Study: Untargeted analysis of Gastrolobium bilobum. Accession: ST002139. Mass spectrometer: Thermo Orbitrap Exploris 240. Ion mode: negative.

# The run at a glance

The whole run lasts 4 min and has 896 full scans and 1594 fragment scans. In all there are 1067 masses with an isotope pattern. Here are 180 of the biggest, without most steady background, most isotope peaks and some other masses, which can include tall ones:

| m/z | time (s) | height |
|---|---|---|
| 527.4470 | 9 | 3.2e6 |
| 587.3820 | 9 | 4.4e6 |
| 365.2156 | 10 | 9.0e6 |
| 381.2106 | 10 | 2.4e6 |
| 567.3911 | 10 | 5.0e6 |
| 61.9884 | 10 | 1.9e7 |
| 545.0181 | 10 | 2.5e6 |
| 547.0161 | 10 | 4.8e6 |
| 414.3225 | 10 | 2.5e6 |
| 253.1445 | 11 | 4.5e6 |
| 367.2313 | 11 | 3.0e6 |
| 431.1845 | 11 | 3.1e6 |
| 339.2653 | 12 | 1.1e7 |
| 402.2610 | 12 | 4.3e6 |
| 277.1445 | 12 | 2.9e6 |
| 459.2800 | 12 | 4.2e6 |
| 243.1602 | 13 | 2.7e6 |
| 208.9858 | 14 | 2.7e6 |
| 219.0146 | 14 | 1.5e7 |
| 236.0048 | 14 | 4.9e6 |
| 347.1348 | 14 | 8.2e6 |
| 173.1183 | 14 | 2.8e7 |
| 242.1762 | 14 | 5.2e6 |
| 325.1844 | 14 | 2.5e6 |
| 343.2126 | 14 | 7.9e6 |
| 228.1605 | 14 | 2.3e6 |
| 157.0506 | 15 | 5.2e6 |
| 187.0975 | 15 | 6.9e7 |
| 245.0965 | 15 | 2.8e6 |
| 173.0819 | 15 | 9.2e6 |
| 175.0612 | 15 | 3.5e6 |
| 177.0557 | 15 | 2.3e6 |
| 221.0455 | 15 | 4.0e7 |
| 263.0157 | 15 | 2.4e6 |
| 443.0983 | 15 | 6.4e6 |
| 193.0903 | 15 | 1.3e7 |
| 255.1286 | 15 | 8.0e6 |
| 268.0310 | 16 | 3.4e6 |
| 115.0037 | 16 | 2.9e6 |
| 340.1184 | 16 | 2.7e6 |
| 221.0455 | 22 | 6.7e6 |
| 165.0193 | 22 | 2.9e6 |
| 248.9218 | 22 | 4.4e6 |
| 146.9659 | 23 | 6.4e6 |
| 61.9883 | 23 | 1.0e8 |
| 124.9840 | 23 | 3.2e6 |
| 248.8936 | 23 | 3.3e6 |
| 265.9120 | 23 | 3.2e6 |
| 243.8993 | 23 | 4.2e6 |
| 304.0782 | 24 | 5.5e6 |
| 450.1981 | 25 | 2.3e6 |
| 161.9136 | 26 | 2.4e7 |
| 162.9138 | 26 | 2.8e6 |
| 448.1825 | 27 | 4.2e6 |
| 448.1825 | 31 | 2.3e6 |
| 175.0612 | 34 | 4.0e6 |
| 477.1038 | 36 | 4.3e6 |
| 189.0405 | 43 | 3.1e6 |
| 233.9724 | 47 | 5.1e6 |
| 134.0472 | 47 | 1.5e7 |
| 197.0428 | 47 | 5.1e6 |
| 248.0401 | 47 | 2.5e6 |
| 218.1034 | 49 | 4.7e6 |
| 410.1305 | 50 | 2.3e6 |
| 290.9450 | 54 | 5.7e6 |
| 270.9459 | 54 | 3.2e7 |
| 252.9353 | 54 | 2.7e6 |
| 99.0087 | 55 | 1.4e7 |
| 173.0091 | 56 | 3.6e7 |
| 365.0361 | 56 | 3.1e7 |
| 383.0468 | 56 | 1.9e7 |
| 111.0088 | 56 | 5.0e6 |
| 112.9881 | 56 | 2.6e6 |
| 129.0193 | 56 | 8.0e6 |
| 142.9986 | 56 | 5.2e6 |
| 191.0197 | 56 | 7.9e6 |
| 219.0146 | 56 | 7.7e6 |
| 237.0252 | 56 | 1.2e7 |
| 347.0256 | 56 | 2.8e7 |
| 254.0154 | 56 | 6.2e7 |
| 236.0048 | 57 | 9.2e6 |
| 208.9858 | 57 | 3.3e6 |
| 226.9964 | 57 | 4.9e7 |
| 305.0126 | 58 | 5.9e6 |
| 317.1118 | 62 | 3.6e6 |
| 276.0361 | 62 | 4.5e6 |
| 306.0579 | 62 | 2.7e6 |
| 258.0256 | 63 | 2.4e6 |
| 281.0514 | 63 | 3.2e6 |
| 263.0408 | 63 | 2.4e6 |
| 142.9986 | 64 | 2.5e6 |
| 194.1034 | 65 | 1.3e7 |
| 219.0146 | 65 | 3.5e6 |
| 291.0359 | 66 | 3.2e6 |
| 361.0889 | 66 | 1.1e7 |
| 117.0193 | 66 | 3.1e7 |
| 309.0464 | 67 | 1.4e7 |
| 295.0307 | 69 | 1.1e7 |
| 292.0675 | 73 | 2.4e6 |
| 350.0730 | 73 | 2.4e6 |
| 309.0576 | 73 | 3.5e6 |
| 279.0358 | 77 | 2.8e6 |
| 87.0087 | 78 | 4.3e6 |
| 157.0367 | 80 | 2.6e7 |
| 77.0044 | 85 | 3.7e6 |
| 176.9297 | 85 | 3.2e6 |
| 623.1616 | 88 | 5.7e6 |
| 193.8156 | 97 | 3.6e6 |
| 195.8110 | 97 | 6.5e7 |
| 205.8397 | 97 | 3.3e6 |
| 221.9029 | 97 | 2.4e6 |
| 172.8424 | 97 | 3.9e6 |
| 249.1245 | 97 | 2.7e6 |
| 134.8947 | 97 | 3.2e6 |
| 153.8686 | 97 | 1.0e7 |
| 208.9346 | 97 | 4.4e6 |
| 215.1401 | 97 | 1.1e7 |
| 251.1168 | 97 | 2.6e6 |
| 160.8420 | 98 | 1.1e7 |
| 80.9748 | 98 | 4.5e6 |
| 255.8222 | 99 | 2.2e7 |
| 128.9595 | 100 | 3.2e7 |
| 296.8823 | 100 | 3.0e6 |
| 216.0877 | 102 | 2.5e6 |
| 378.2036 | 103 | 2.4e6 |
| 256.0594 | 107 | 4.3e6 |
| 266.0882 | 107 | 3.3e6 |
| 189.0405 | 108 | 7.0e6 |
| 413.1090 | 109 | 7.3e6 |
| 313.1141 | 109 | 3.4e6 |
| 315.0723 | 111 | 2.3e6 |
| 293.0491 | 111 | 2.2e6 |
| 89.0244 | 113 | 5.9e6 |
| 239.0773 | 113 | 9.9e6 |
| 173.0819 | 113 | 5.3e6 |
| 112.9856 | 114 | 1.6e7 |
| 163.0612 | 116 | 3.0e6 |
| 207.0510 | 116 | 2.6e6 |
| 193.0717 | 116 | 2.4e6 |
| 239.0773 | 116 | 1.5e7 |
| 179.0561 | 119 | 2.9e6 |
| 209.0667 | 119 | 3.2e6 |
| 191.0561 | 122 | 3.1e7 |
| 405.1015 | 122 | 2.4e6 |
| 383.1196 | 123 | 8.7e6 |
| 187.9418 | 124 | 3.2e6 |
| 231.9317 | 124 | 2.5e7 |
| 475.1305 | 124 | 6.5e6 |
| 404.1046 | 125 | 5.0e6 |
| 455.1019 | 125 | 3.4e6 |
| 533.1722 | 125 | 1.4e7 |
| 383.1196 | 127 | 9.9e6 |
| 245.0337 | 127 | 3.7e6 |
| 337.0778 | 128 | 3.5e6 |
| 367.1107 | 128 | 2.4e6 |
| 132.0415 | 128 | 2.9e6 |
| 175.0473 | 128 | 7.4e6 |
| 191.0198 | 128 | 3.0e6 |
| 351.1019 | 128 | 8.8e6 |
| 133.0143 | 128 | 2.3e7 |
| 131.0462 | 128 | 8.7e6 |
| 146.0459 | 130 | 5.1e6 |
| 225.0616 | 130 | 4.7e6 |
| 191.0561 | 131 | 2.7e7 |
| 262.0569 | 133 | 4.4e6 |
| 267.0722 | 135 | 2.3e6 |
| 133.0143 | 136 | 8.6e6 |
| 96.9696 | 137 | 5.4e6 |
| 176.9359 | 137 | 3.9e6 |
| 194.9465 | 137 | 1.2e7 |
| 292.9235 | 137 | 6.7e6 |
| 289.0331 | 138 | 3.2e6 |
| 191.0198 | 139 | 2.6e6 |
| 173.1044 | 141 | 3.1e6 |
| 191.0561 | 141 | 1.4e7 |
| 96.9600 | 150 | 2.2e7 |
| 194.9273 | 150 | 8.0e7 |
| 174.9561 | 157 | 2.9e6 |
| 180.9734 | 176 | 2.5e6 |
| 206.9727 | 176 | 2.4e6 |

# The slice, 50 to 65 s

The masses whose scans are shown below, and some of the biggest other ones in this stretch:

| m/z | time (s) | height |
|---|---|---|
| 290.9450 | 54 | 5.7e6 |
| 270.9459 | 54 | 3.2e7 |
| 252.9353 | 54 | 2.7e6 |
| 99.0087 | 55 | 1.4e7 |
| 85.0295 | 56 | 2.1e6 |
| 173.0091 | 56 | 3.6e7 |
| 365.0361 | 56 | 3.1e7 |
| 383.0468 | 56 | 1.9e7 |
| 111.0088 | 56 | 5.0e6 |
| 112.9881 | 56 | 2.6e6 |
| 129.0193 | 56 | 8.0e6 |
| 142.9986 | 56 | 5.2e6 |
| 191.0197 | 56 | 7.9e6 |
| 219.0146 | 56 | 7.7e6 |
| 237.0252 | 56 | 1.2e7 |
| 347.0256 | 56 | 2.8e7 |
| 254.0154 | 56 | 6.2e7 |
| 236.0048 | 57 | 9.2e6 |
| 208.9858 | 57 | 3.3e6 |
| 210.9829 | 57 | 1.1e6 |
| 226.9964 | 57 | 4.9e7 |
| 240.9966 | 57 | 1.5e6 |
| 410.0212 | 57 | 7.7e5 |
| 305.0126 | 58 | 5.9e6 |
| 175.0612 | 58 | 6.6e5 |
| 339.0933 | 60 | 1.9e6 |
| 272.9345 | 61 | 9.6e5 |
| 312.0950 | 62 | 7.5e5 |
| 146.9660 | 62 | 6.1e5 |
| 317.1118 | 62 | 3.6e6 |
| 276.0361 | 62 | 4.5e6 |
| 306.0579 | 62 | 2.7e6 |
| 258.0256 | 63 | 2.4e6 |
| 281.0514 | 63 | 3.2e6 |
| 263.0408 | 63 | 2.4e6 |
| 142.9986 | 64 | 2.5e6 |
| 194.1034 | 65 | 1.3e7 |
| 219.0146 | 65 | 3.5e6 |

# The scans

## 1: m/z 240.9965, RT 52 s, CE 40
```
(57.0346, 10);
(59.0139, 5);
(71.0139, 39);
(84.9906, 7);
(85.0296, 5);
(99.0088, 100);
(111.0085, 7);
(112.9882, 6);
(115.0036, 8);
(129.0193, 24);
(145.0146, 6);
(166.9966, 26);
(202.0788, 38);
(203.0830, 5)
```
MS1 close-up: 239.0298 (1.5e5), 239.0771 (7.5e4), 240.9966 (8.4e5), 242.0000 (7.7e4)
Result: The ion is C7H6NaO8-. Another ion of the same compound would help confirm this.

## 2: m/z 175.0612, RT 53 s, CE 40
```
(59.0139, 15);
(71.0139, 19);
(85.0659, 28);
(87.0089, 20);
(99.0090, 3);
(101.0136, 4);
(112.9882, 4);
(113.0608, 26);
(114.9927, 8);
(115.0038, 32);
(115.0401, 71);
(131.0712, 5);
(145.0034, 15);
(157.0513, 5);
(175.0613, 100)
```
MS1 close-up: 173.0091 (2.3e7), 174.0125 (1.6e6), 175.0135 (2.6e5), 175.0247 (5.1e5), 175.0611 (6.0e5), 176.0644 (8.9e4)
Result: The ion is C7H11O5-.

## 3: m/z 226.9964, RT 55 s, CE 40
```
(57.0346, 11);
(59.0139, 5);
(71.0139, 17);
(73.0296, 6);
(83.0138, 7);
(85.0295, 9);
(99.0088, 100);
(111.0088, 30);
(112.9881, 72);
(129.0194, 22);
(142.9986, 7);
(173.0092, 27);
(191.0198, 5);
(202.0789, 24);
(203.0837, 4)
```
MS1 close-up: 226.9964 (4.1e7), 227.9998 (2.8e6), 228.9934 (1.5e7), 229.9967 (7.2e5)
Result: Ion C6H8ClO7-, likely [M-H]- of C6H9ClO7; structure open.
Chance of each structure: 0.08 O=C1OC(C(O)CO)C2(O)OC12O as [M+Cl]- | 0.07 5-[(1S)-1,2-dihydroxyethyl]-4-hydroperoxyoxolane-2,3-dione, O=C1OC(C(O)CO)C(OO)C1=O as [M+Cl]- | 0.06 5-[(1S)-1,2-dihydroxyethyl]-3,3-dihydroxyoxolane-2,4-dione, O=C1OC(C(O)CO)C(=O)C1(O)O as [M+Cl]- | 0.04 O=C(O)C(O)C(O)C(Cl)C(O)C(=O)O as [M-H]- (in silico) | 0.75 other

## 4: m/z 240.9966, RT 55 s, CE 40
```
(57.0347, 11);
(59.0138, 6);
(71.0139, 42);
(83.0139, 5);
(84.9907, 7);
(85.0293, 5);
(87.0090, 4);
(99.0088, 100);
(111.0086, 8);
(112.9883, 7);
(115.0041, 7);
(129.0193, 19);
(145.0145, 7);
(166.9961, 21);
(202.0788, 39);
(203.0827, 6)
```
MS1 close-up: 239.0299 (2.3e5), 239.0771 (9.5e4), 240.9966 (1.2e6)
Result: The ion is C7H6NaO8-. Another ion of the same compound would help confirm this.

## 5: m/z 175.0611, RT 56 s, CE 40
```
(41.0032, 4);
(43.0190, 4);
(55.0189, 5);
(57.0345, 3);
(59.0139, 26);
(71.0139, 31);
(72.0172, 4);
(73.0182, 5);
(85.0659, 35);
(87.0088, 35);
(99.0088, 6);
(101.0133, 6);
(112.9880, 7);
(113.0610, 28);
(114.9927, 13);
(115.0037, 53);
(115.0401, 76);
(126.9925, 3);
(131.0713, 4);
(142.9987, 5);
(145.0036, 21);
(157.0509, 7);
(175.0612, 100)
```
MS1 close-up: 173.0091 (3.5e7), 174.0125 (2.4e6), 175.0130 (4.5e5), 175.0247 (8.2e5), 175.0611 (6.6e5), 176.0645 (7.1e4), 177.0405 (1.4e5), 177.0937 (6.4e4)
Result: The ion is C7H11O5-.

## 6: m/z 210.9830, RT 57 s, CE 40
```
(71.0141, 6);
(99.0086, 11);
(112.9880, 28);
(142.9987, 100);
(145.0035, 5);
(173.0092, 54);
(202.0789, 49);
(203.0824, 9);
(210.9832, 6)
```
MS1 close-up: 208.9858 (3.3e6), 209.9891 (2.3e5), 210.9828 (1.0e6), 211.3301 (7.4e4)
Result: Tentative composition C6H6ClO6-. The selected precursor is its M+2 isotope peak.

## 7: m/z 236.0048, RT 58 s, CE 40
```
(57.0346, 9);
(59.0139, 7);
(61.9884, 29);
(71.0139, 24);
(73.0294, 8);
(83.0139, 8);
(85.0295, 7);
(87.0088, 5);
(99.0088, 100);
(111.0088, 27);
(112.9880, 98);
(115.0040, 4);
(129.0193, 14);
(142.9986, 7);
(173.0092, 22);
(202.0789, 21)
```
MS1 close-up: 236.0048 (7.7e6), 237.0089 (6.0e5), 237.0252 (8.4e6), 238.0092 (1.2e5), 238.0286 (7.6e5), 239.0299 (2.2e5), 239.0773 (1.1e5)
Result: Precursor ion composition C6H6NO9-; no structure assigned.

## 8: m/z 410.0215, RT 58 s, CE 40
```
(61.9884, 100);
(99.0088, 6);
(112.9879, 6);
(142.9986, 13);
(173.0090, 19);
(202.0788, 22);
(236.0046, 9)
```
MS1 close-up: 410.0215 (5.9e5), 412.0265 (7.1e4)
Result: Candidate ion formulas, none certain: C15H13N3O7PS- 0.14; C16H13ClN3O6S- 0.12.

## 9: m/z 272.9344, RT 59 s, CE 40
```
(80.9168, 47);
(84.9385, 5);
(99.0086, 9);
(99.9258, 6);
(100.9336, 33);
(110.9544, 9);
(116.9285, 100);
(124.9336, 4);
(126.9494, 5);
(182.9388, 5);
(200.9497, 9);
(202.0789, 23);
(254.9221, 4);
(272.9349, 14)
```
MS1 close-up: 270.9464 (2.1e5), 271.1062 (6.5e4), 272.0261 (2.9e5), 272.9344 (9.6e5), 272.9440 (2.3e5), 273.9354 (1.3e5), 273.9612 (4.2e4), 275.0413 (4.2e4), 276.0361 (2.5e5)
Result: Likely inorganic or metal-containing ion.

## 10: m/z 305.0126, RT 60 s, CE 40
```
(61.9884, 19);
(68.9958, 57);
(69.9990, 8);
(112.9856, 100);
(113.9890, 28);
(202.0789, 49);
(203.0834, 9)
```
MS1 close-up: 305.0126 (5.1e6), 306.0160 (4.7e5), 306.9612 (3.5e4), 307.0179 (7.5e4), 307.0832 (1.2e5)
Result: The ion is C8H8F3O9-. Another ion of the same compound would help confirm this.

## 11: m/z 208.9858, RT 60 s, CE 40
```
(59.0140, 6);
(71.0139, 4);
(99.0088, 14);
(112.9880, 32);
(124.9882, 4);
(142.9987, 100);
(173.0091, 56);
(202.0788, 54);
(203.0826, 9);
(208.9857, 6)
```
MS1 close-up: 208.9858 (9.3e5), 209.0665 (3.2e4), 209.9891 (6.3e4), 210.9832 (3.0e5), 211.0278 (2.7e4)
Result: Comes out with scan 3, and the two masses fit one molecule, C6H9ClO7, as [M-H]- there and [M-H-H2O]- here. The ion is then C6H6ClO6-.

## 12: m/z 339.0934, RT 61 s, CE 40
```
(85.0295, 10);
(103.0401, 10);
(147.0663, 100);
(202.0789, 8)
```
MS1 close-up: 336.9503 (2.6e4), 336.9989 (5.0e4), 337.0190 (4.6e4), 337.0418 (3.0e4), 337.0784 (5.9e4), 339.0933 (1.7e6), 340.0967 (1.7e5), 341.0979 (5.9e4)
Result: Ion C12H19O11-; neutral C12H20O11, RDBE 3; structure open.

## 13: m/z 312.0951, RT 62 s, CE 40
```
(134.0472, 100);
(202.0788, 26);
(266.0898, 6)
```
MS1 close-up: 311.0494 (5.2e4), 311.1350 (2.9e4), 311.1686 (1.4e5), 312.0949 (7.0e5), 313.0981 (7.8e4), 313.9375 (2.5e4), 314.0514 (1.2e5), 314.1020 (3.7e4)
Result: The ion is C11H14N5O6-.

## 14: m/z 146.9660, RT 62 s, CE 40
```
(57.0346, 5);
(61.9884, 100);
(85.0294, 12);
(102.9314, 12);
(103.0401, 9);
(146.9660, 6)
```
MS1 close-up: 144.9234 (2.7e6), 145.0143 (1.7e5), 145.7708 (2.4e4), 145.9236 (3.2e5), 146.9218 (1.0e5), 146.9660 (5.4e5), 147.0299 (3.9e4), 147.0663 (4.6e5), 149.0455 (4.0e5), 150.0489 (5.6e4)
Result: No confident match or formula. The spectrum may be mixed.

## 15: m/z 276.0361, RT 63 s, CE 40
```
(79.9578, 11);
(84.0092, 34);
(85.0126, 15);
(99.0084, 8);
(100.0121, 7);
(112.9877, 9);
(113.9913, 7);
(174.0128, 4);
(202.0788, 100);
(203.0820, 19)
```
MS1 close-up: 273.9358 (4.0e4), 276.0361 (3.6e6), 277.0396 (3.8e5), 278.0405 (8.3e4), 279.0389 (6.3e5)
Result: No confident match or formula.

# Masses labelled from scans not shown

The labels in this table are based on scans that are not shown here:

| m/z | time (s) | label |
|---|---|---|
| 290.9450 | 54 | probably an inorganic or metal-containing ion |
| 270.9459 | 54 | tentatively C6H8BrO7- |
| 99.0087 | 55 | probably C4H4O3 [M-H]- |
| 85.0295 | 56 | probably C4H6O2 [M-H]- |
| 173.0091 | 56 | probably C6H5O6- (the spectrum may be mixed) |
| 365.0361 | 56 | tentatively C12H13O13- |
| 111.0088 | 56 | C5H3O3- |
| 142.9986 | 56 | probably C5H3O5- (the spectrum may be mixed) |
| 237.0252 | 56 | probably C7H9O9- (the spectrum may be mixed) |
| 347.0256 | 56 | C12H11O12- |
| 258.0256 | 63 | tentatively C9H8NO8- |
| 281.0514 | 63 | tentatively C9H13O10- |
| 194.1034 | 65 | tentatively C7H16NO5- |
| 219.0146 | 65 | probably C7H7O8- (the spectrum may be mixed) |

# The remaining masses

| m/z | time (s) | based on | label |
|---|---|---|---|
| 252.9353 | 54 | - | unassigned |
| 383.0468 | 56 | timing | probably [2M-H]- of the molecule that gives 237.0252 (C6H8O7) |
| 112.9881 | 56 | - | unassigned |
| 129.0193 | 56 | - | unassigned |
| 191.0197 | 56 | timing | probably [M-H]- of the molecule that gives 237.0252 (C6H8O7) |
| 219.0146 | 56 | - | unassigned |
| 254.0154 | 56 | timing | probably [M+NO3]- of the molecule that gives 237.0252 (C6H8O7) |
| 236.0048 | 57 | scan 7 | C6H6NO9- |
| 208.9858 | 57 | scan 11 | tentatively C6H6ClO6- |
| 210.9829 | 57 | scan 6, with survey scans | probably an isotope peak of 208.9858 |
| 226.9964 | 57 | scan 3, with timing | probably [M+Cl]- of the molecule that gives 237.0252 (C6H8O7) |
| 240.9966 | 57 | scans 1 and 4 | probably C7H6NaO8- |
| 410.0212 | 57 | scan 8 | unassigned |
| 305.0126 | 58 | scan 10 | probably C8H8F3O9- |
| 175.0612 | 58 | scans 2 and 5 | C7H11O5- |
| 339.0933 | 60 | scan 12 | C12H19O11- |
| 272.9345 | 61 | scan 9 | probably an inorganic or metal-containing ion |
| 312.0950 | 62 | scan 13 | C11H14N5O6- |
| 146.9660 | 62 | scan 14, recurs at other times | unassigned (perhaps background, or a peak's tail) |
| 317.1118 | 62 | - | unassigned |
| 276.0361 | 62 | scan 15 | unassigned |
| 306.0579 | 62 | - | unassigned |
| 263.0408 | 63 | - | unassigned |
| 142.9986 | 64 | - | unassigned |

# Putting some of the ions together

- At 56 s, 5 masses probably come from one molecule, C6H8O7: 237.0252 [M+HCOO]-, 191.0197 [M-H]-, 226.9964 [M+Cl]-, 254.0154 [M+NO3]- and 383.0468 [2M-H]-.